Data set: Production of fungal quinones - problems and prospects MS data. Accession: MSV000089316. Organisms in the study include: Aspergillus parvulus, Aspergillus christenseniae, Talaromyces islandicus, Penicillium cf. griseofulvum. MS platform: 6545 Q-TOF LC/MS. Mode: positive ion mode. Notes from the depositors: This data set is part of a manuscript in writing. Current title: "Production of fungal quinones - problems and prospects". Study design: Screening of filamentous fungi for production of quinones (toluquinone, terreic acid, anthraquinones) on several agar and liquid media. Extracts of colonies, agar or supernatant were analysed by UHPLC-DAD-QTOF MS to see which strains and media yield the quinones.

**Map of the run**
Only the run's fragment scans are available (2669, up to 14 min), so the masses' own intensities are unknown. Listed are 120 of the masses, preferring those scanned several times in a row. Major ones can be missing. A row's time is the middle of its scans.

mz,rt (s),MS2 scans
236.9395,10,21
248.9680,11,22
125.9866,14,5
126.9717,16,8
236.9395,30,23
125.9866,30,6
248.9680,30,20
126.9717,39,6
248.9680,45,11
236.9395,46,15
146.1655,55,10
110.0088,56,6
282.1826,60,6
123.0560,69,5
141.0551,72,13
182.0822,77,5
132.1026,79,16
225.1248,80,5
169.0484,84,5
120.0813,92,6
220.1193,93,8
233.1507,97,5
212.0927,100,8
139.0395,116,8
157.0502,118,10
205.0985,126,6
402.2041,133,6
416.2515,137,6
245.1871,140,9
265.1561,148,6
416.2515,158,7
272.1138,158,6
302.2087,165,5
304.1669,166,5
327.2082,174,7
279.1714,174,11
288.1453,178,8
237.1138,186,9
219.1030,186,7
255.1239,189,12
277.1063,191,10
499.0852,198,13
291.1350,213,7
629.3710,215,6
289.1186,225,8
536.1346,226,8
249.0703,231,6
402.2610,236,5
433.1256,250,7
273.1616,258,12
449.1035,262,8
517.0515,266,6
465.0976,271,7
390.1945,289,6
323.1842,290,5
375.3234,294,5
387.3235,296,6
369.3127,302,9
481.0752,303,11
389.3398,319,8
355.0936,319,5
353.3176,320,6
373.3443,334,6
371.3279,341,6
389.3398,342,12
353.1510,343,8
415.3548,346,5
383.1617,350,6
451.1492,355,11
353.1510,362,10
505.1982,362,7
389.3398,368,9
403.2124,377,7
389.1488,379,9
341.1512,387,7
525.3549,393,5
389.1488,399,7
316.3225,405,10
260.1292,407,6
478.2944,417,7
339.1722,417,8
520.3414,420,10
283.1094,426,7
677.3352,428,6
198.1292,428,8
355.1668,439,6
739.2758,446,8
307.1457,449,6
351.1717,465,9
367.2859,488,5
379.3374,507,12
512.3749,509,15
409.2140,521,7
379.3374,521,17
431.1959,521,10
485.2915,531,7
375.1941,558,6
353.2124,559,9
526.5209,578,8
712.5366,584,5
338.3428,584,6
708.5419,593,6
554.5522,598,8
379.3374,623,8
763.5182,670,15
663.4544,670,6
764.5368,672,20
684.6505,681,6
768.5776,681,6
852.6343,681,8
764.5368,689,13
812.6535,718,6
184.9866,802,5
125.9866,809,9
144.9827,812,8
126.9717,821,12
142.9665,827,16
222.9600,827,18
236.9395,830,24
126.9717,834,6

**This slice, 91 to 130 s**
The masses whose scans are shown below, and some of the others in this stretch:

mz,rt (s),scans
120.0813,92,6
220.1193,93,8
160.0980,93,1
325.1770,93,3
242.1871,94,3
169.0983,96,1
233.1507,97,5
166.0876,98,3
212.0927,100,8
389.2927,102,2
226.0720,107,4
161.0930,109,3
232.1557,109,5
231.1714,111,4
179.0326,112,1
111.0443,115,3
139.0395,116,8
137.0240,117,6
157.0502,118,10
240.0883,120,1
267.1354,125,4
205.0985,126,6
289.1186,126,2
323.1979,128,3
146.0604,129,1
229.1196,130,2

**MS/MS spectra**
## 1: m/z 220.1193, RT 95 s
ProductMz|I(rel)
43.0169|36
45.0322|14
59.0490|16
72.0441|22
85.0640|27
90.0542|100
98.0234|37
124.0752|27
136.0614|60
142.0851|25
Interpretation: Likely pantothenic acid, CC(C)(CO)C(O)C(=O)NCCC(=O)O (C9H17NO5, [M+H]+).
Assigned peaks: 43.0169 = C2H3O+; 59.0490 = C3H7O+; 72.0441 = C3H6NO+; 85.0640 = C5H9O+; 90.0542 = C3H8NO2+; 98.0234 = C4H4NO2+; 124.0752 = C7H10NO+; 142.0851 = C7H12NO2+ (C2H6O3 lost)
Candidates for C9H17NO5 [M+H]+, with the chance of each: pantothenic acid, CC(C)(CO)C(O)C(=O)NCCC(=O)O (0.83); something else (0.17)

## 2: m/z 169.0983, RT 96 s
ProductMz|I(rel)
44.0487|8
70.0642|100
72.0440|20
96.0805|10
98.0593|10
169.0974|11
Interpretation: [M+H]+ of C8H12N2O2; best candidate, uncertain: Cyclo(-Ala-Pro), CC1N=C(O)C2CCCN2C1=O. Likely class: Carboxylic acids and derivatives.
Assigned peaks: 44.0487 = C2H6N+; 70.0642 = C4H8N+ (C4H5NO2 lost); 72.0440 = C3H6NO+ (C5H7NO lost); 96.0805 = C6H10N+ (C2H3NO2 lost); 98.0593 = C5H8NO+ (C3H5NO lost); 169.0974 = C8H13N2O2+ precursor
Candidates for C8H12N2O2 [M+H]+, with the chance of each: Cyclo(-Ala-Pro), CC1N=C(O)C2CCCN2C1=O (0.67); something else (0.33)

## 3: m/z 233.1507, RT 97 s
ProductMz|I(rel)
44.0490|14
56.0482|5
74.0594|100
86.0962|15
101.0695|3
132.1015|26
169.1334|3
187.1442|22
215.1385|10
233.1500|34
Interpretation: C10H21N2O4+; most likely C10H20N2O4 as [M+H]+. No structure assigned. Likely class: Carboxylic acids and derivatives.
Assigned peaks: 44.0490 = C2H6N+; 56.0482 = C3H6N+; 74.0594 = C3H8NO+; 86.0962 = C5H12N+; 132.1015 = C6H14NO2+; 187.1442 = C9H19N2O2+ (CH2O2 lost); 215.1385 = C10H19N2O3+ (H2O lost); 233.1500 = C10H21N2O4+ precursor

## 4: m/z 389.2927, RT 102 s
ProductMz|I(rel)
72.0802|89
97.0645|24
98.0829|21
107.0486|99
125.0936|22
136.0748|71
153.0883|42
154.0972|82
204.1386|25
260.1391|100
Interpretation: Best ion formula, uncertain: C22H37N4O2+. This scan alone may not settle the call.
Assigned peaks: 72.0802 = C4H10N+; 97.0645 = C6H9O+; 107.0486 = C7H7O+; 136.0748 = C8H10NO+; 153.0883 = C7H11N3O+•; 154.0972 = C7H12N3O+; 204.1386 = C13H18NO+; 260.1391 = C14H18N3O2+

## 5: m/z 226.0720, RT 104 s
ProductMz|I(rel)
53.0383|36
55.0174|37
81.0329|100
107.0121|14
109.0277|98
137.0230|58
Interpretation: The ion is C10H12NO5+.
Assigned peaks: 53.0383 = C4H5+; 55.0174 = C3H3O+; 81.0329 = C5H5O+; 109.0277 = C6H5O2+; 137.0230 = C7H5O3+ (C3H7NO2 lost)

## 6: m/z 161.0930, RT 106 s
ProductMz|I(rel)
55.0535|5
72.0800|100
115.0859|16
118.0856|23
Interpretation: Likely N-carbamoyl-valine, CC(C)C(NC(N)=O)C(=O)O (C6H12N2O3, [M+H]+). Likely class: Carboxylic acids and derivatives.
Assigned peaks: 55.0535 = C4H7+; 72.0800 = C4H10N+ valine immonium; 115.0859 = C5H11N2O+ (CH2O2 lost); 118.0856 = C5H12NO2+ (HNCO lost)
Candidates for C6H12N2O3 [M+H]+, with the chance of each: N-carbamoyl-valine, CC(C)C(NC(N)=O)C(=O)O (0.80); something else (0.20)

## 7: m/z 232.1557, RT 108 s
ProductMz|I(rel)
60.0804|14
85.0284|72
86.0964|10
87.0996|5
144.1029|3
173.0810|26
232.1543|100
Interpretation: [M+H]+ of CAR 4:0, C11H21NO4 (rule-based lipid annotation).
Assigned peaks: 60.0804 = C3H10N+; 85.0284 = C4H5O2+; 86.0964 = C5H12N+; 173.0810 = C8H13O4+ (C3H9N lost); 232.1543 = C11H22NO4+ precursor

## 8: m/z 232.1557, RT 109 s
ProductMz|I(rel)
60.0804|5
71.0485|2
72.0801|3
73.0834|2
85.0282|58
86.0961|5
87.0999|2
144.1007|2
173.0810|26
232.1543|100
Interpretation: The ion is C11H22NO4+. Likely class: Fatty Acyls.
Assigned peaks: 60.0804 = C3H10N+; 72.0801 = C4H10N+; 85.0282 = C4H5O2+; 86.0961 = C5H12N+; 173.0810 = C8H13O4+ (C3H9N lost); 232.1543 = C11H22NO4+ precursor

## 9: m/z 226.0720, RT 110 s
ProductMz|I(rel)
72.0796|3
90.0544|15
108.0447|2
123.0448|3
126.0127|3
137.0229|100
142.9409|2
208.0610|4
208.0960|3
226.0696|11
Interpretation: C10H12NO5+; most likely C10H11NO5 as [M+H]+. No structure assigned.
Assigned peaks: 90.0544 = C3H8NO2+; 137.0229 = C7H5O3+ (C3H7NO2 lost); 226.0696 = C10H12NO5+ precursor
Candidates for C10H11NO5 [M+H]+, with the chance of each: Peniginseng B, O=C(O)CCNC(=O)c1ccc(O)c(O)c1 (0.12); something else (0.88)

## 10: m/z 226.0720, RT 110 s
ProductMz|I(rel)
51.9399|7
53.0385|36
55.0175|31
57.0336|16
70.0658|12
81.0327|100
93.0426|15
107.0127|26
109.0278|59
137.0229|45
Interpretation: C10H12NO5+; most likely C10H11NO5 as [M+H]+. No structure assigned.
Assigned peaks: 53.0385 = C4H5+; 55.0175 = C3H3O+; 57.0336 = C3H5O+; 70.0658 = C4H8N+; 81.0327 = C5H5O+; 109.0278 = C6H5O2+; 137.0229 = C7H5O3+ (C3H7NO2 lost)
Candidates for C10H11NO5 [M+H]+, with the chance of each: 3-[(2,3-dihydroxybenzoyl)amino]propanoic acid, O=C(O)CCNC(=O)c1cccc(O)c1O (0.12); something else (0.88)

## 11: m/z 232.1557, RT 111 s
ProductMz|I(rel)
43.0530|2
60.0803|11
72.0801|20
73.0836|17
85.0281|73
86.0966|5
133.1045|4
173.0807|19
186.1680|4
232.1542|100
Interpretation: [M+H]+ of CAR 4:0, C11H21NO4 (rule-based lipid annotation).
Assigned peaks: 60.0803 = C3H10N+; 72.0801 = C4H10N+; 85.0281 = C4H5O2+; 86.0966 = C5H12N+; 173.0807 = C8H13O4+ (C3H9N lost); 232.1542 = C11H22NO4+ precursor

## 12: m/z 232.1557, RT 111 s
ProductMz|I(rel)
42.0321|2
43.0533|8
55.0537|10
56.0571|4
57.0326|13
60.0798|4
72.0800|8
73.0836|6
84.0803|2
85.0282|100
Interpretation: The ion is C11H22NO4+. Likely class: Fatty Acyls.
Assigned peaks: 43.0533 = C3H7+; 55.0537 = C4H7+; 57.0326 = C3H5O+; 60.0798 = C3H10N+; 72.0800 = C4H10N+; 85.0282 = C4H5O2+

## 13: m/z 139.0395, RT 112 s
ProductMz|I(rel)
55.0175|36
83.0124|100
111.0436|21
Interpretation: The ion is C7H7O3+.
Assigned peaks: 55.0175 = C3H3O+ (C4H4O2 lost); 83.0124 = C4H3O2+ (C3H4O lost); 111.0436 = C6H7O2+ (CO lost)

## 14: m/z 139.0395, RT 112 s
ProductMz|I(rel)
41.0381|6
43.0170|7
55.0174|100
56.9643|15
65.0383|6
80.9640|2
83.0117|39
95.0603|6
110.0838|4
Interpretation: The ion is C7H7O3+.
Assigned peaks: 41.0381 = C3H5+ (C4H2O3 lost); 43.0170 = C2H3O+ (C5H4O2 lost); 55.0174 = C3H3O+ (C4H4O2 lost); 65.0383 = C5H5+ (C2H2O3 lost); 83.0117 = C4H3O2+ (C3H4O lost)

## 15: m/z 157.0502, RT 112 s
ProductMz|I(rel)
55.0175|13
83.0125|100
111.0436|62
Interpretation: C7H9O4+; most likely C7H8O4 as [M+H]+. No structure assigned.
Assigned peaks: 55.0175 = C3H3O+; 83.0125 = C4H3O2+ (C3H6O2 lost); 111.0436 = C6H7O2+ (CH2O2 lost)
Candidates for C7H8O4 [M+H]+, with the chance of each: Deoxypatulinic acid, O=C(O)CC1=COCCC1=O (0.08); 4,7-dioxohept-5-enoic acid, O=CC=CC(=O)CCC(=O)O (0.05); something else (0.87)

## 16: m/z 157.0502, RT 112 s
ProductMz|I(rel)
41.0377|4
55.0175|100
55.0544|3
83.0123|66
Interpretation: C7H9O4+; most likely C7H8O4 as [M+H]+. No structure assigned.
Assigned peaks: 55.0175 = C3H3O+; 83.0123 = C4H3O2+ (C3H6O2 lost)

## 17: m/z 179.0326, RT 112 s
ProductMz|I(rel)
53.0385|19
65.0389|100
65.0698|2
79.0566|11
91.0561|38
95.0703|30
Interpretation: Best ion formula, uncertain: C7H8NaO4+. This ion alone may not settle the call.
Assigned peaks: 53.0385 = C4H5+; 65.0389 = C5H5+

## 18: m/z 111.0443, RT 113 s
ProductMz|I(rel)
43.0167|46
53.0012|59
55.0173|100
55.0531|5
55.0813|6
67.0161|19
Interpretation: The ion is C6H7O2+.
Assigned peaks: 43.0167 = C2H3O+ (C4H4O lost); 53.0012 = C3HO+ (C3H6O lost); 55.0173 = C3H3O+ (C3H4O lost); 55.0531 = C4H7+ (C2O2 lost)
Candidates for C6H6O2 [M+H]+, with the chance of each: 2-Acetylfuran, CC(=O)c1ccco1 (0.07); 2,3-dihydrofuro[3,2-b]furan, c1cc2c(o1)CCO2 (0.05); something else (0.88)

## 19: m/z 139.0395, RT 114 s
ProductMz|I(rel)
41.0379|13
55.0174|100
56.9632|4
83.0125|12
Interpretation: The ion is C7H7O3+.
Assigned peaks: 41.0379 = C3H5+ (C4H2O3 lost); 55.0174 = C3H3O+ (C4H4O2 lost); 83.0125 = C4H3O2+ (C3H4O lost)

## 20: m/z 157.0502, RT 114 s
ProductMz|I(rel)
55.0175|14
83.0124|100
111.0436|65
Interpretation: C7H9O4+; most likely C7H8O4 as [M+H]+. No structure assigned.
Assigned peaks: 55.0175 = C3H3O+; 83.0124 = C4H3O2+ (C3H6O2 lost); 111.0436 = C6H7O2+ (CH2O2 lost)
Candidates for C7H8O4 [M+H]+, with the chance of each: Deoxypatulinic acid, O=C(O)CC1=COCCC1=O (0.08); 4,7-dioxohept-5-enoic acid, O=CC=CC(=O)CCC(=O)O (0.05); something else (0.87)

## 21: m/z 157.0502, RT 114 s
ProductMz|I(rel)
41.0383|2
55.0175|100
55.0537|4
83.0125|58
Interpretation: C7H9O4+; most likely C7H8O4 as [M+H]+. No structure assigned.
Assigned peaks: 55.0175 = C3H3O+; 83.0125 = C4H3O2+ (C3H6O2 lost)

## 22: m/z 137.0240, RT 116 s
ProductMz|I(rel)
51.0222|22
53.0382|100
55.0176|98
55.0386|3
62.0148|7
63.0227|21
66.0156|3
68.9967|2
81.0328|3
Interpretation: The ion is C7H5O3+.
Assigned peaks: 51.0222 = C4H3+ (C3H2O3 lost); 53.0382 = C4H5+ (C3O3 lost); 55.0176 = C3H3O+ (C4H2O2 lost); 63.0227 = C5H3+ (C2H2O3 lost)

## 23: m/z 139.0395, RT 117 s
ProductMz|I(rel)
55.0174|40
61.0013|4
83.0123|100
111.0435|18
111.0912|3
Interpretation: The ion is C7H7O3+.
Assigned peaks: 55.0174 = C3H3O+ (C4H4O2 lost); 83.0123 = C4H3O2+ (C3H4O lost); 111.0435 = C6H7O2+ (CO lost)

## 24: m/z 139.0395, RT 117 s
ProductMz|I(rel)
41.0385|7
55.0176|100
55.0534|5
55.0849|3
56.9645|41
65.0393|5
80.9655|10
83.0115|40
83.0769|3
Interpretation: The ion is C7H7O3+.
Assigned peaks: 41.0385 = C3H5+ (C4H2O3 lost); 55.0176 = C3H3O+ (C4H4O2 lost); 55.0534 = C4H7+ (C3O3 lost); 65.0393 = C5H5+ (C2H2O3 lost); 83.0115 = C4H3O2+ (C3H4O lost)
Candidates for C7H6O3 [M+H]+, with the chance of each: C#CCOC(=O)C=CC=O (in silico) (0.12); something else (0.88)

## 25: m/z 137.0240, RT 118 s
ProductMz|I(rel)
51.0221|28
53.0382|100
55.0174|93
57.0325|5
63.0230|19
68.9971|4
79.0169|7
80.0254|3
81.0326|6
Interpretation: The ion is C7H5O3+.
Assigned peaks: 51.0221 = C4H3+ (C3H2O3 lost); 53.0382 = C4H5+ (C3O3 lost); 55.0174 = C3H3O+ (C4H2O2 lost); 63.0230 = C5H3+ (C2H2O3 lost); 79.0169 = C5H3O+ (C2H2O2 lost); 81.0326 = C5H5O+ (C2O2 lost)

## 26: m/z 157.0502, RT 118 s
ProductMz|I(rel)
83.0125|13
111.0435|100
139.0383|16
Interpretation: C7H9O4+; most likely C7H8O4 as [M+H]+. No structure assigned.
Assigned peaks: 83.0125 = C4H3O2+ (C3H6O2 lost); 111.0435 = C6H7O2+ (CH2O2 lost); 139.0383 = C7H7O3+ (H2O lost)
Candidates for C7H8O4 [M+H]+, with the chance of each: Deoxypatulinic acid, O=C(O)CC1=COCCC1=O (0.24); 4,7-dioxohept-5-enoic acid, O=CC=CC(=O)CCC(=O)O (0.07); something else (0.69)

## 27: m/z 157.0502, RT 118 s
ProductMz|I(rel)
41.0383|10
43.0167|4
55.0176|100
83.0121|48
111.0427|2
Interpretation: C7H9O4+; most likely C7H8O4 as [M+H]+. No structure assigned.
Assigned peaks: 41.0383 = C3H5+; 55.0176 = C3H3O+; 83.0121 = C4H3O2+ (C3H6O2 lost)

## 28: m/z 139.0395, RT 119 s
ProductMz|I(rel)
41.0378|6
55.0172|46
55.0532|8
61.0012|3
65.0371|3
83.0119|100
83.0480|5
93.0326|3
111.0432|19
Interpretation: The ion is C7H7O3+.
Assigned peaks: 41.0378 = C3H5+ (C4H2O3 lost); 55.0172 = C3H3O+ (C4H4O2 lost); 55.0532 = C4H7+ (C3O3 lost); 83.0119 = C4H3O2+ (C3H4O lost); 83.0480 = C5H7O+ (C2O2 lost); 111.0432 = C6H7O2+ (CO lost)

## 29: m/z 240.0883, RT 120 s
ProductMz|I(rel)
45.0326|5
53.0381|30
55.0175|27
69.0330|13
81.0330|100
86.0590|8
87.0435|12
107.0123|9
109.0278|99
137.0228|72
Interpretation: The ion is C11H14NO5+.
Assigned peaks: 45.0326 = C2H5O+; 53.0381 = C4H5+; 55.0175 = C3H3O+; 69.0330 = C4H5O+; 81.0330 = C5H5O+; 86.0590 = C4H8NO+; 87.0435 = C4H7O2+; 109.0278 = C6H5O2+; 137.0228 = C7H5O3+

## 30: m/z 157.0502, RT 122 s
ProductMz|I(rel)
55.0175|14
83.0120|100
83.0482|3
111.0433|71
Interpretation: C7H9O4+; most likely C7H8O4 as [M+H]+. No structure assigned.
Assigned peaks: 55.0175 = C3H3O+; 83.0120 = C4H3O2+ (C3H6O2 lost); 111.0433 = C6H7O2+ (CH2O2 lost)
Candidates for C7H8O4 [M+H]+, with the chance of each: Deoxypatulinic acid, O=C(O)CC1=COCCC1=O (0.08); 4,7-dioxohept-5-enoic acid, O=CC=CC(=O)CCC(=O)O (0.05); something else (0.87)

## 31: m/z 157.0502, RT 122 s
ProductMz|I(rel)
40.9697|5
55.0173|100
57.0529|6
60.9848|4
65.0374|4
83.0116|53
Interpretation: C7H9O4+; most likely C7H8O4 as [M+H]+. No structure assigned.
Assigned peaks: 55.0173 = C3H3O+; 65.0374 = C5H5+ (C2H4O4 lost); 83.0116 = C4H3O2+ (C3H6O2 lost)

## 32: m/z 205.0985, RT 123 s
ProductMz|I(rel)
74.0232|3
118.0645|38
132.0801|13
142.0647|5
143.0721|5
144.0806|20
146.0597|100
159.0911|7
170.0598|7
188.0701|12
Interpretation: Neutral formula C11H12N2O2 ([M+H]+); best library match Tryptophan, SMILES NC(Cc1c[nH]c2ccccc12)C(=O)O. Compound class: Organoheterocyclic compounds > Indoles and derivatives.
Assigned peaks: 74.0232 = C2H4NO2+; 118.0645 = C8H8N+ from *c1c[nH]c2ccccc12; 132.0801 = C9H10N+ from *Cc1c[nH]c2ccccc12; 142.0647 = C10H8N+ (CH5NO2 lost); 144.0806 = C10H10N+ (CH3NO2 lost); 146.0597 = C9H8NO+ (C2H5NO lost); 159.0911 = C10H11N2+ tryptophan immonium; 170.0598 = C11H8NO+ (H2O + NH3 lost); 188.0701 = C11H10NO2+ (NH3 lost)

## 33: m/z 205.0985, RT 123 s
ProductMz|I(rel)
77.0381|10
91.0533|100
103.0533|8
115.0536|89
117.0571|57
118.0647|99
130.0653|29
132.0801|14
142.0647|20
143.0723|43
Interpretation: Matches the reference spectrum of Tryptophan. Formula C11H12N2O2, ion [M+H]+, structure NC(Cc1c[nH]c2ccccc12)C(=O)O. Class: Organoheterocyclic compounds > Indoles and derivatives.
Assigned peaks: 77.0381 = C6H5+ phenyl; 91.0533 = C7H7+; 103.0533 = C8H7+; 115.0536 = C9H7+ (C2H6N2O2 lost); 117.0571 = C8H7N+•; 118.0647 = C8H8N+ from *c1c[nH]c2ccccc12; 130.0653 = C9H8N+ indolylmethyl (quinolinium); 132.0801 = C9H10N+ from *Cc1c[nH]c2ccccc12; 142.0647 = C10H8N+ (CH5NO2 lost); 143.0723 = C10H9N+•

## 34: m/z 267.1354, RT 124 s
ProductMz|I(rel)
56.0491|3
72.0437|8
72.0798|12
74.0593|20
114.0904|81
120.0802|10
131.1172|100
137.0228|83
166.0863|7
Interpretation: C13H19N2O4+; most likely C13H18N2O4 as [M+H]+. No structure assigned. Likely class: Benzene and substituted derivatives.
Assigned peaks: 72.0437 = C3H6NO+; 72.0798 = C4H10N+; 74.0593 = C3H8NO+; 114.0904 = C6H12NO+; 120.0802 = C8H10N+; 131.1172 = C6H15N2O+; 137.0228 = C7H5O3+; 166.0863 = C9H12NO2+
Candidates for C13H18N2O4 [M+H]+, with the chance of each: CC(=O)NCCCCNC(=O)c1cccc(O)c1O (in silico) (0.21); something else (0.79)

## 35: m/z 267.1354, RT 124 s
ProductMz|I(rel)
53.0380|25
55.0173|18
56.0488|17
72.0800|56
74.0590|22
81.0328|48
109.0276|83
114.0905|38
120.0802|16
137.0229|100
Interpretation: C13H19N2O4+; most likely C13H18N2O4 as [M+H]+. No structure assigned. Likely class: Benzene and substituted derivatives.
Assigned peaks: 53.0380 = C4H5+; 55.0173 = C3H3O+; 56.0488 = C3H6N+; 72.0800 = C4H10N+; 74.0590 = C3H8NO+; 81.0328 = C5H5O+; 109.0276 = C6H5O2+; 114.0905 = C6H12NO+; 120.0802 = C8H10N+; 137.0229 = C7H5O3+
Candidates for C13H18N2O4 [M+H]+, with the chance of each: CC(=O)NCCCCNC(=O)c1cccc(O)c1O (in silico) (0.19); something else (0.81)

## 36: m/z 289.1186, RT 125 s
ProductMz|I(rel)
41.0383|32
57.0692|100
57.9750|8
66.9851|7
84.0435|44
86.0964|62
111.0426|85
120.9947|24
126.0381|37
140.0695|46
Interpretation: Appears at about the same time as scan 34, and together they fit one molecule, C13H18N2O4, as [M+H]+ there and [M+Na]+ here. So this ion is probably C13H18N2NaO4+.
Assigned peaks: 41.0383 = C3H5+; 57.0692 = C4H9+; 84.0435 = C4H6NO+; 86.0964 = C5H12N+; 140.0695 = C7H10NO2+

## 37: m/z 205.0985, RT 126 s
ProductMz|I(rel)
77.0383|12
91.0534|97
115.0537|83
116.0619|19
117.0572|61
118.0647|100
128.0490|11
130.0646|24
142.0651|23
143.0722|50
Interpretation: [M+H]+, C11H12N2O2, NC(Cc1c[nH]c2ccccc12)C(=O)O, Tryptophan [level 2]. (Indoles and derivatives).
Assigned peaks: 77.0383 = C6H5+ phenyl; 91.0534 = C7H7+; 115.0537 = C9H7+ (C2H6N2O2 lost); 116.0619 = C9H8+•; 117.0572 = C8H7N+•; 118.0647 = C8H8N+ from *c1c[nH]c2ccccc12; 128.0490 = C9H6N+ (C2H7NO2 lost); 130.0646 = C9H8N+ indolylmethyl (quinolinium); 142.0651 = C10H8N+ (CH5NO2 lost); 143.0722 = C10H9N+•

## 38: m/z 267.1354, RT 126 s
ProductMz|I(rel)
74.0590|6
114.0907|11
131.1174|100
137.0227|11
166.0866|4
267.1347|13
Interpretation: C13H19N2O4+; most likely C13H18N2O4 as [M+H]+. No structure assigned. Likely class: Benzene and substituted derivatives.
Assigned peaks: 74.0590 = C3H8NO+; 114.0907 = C6H12NO+; 131.1174 = C6H15N2O+; 137.0227 = C7H5O3+; 166.0866 = C9H12NO2+; 267.1347 = C13H19N2O4+ precursor
Candidates for C13H18N2O4 [M+H]+, with the chance of each: CC(=O)NCCCCNC(=O)c1cccc(O)c1O (in silico) (0.15); CC(=O)NCCCCNC(=O)c1ccc(O)cc1O (in silico) (0.03); something else (0.82)

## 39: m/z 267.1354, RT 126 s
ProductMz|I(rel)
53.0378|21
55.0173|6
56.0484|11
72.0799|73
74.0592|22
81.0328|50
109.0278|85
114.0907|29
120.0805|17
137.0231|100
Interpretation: C13H19N2O4+; most likely C13H18N2O4 as [M+H]+. No structure assigned. Likely class: Benzene and substituted derivatives.
Assigned peaks: 53.0378 = C4H5+; 55.0173 = C3H3O+; 56.0484 = C3H6N+; 72.0799 = C4H10N+; 74.0592 = C3H8NO+; 81.0328 = C5H5O+; 109.0278 = C6H5O2+; 114.0907 = C6H12NO+; 120.0805 = C8H10N+; 137.0231 = C7H5O3+
Candidates for C13H18N2O4 [M+H]+, with the chance of each: CC(=O)NCCCCNC(=O)c1cccc(O)c1O (in silico) (0.19); something else (0.81)

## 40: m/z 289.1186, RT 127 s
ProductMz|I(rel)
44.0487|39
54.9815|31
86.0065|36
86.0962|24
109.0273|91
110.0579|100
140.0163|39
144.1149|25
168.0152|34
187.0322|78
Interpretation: Elutes with scan 34, and the two masses fit one molecule, C13H18N2O4, as [M+H]+ there and [M+Na]+ here. So this ion is probably C13H18N2NaO4+.
Assigned peaks: 44.0487 = C2H6N+; 86.0962 = C5H12N+; 109.0273 = C6H5O2+; 110.0579 = C4H9NNaO+; 168.0152 = C6H4N2O4+•

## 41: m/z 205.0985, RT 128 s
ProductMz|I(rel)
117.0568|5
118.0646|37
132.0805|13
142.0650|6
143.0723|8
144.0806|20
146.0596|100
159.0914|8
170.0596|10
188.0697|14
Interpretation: Level 2: Tryptophan | C11H12N2O2 | [M+H]+ | NC(Cc1c[nH]c2ccccc12)C(=O)O. (Organoheterocyclic compounds / Indoles and derivatives).
Assigned peaks: 118.0646 = C8H8N+ from *c1c[nH]c2ccccc12; 132.0805 = C9H10N+ from *Cc1c[nH]c2ccccc12; 142.0650 = C10H8N+ (CH5NO2 lost); 144.0806 = C10H10N+ (CH3NO2 lost); 146.0596 = C9H8NO+ (C2H5NO lost); 159.0914 = C10H11N2+ tryptophan immonium; 170.0596 = C11H8NO+ (H2O + NH3 lost); 188.0697 = C11H10NO2+ (NH3 lost)

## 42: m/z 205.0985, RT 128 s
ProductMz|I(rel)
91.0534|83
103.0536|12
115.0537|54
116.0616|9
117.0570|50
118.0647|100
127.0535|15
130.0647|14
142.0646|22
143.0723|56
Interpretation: [M+H]+ of Tryptophan (C11H12N2O2); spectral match. NC(Cc1c[nH]c2ccccc12)C(=O)O. (Organoheterocyclic compounds > Indoles and derivatives).
Assigned peaks: 91.0534 = C7H7+; 103.0536 = C8H7+; 115.0537 = C9H7+ (C2H6N2O2 lost); 117.0570 = C8H7N+•; 118.0647 = C8H8N+ from *c1c[nH]c2ccccc12; 127.0535 = C10H7+ (CH6N2O2 lost); 130.0647 = C9H8N+ indolylmethyl (quinolinium); 142.0646 = C10H8N+ (CH5NO2 lost); 143.0723 = C10H9N+•

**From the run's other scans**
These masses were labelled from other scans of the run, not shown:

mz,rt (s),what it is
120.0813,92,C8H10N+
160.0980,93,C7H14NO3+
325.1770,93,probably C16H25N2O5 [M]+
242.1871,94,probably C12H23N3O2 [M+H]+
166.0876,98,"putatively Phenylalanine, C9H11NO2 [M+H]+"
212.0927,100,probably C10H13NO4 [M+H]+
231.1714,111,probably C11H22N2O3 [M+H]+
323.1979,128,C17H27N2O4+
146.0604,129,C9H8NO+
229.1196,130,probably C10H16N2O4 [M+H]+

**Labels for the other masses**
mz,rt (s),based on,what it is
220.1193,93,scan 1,"likely pantothenic acid, C9H17NO5 [M+H]+"
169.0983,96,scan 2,"tentatively Cyclo(-Ala-Pro), C8H12N2O2 [M+H]+"
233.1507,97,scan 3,probably C10H20N2O4 [M+H]+
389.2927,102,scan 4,tentatively C22H37N4O2+
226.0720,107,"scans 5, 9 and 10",probably C10H11NO5 [M+H]+
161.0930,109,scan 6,"likely N-carbamoyl-valine, C6H12N2O3 [M+H]+"
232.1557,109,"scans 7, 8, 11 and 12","CAR 4:0, C11H21NO4 [M+H]+"
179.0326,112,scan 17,tentatively C7H8NaO4+
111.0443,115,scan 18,C6H7O2+
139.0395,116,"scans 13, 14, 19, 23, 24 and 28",C7H7O3+
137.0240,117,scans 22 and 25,C7H5O3+
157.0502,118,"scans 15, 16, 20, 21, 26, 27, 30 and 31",probably C7H8O4 [M+H]+
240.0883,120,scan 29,C11H14NO5+
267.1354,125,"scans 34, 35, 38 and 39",probably C13H18N2O4 [M+H]+
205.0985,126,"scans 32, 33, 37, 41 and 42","putatively Tryptophan, C11H12N2O2 [M+H]+"
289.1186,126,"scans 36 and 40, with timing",probably [M+Na]+ of the molecule that gives 267.1354 (C13H18N2O4)

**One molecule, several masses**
- At 125 s, 2 masses probably come from one molecule, C13H18N2O4: 267.1354 [M+H]+ and 289.1186 [M+Na]+.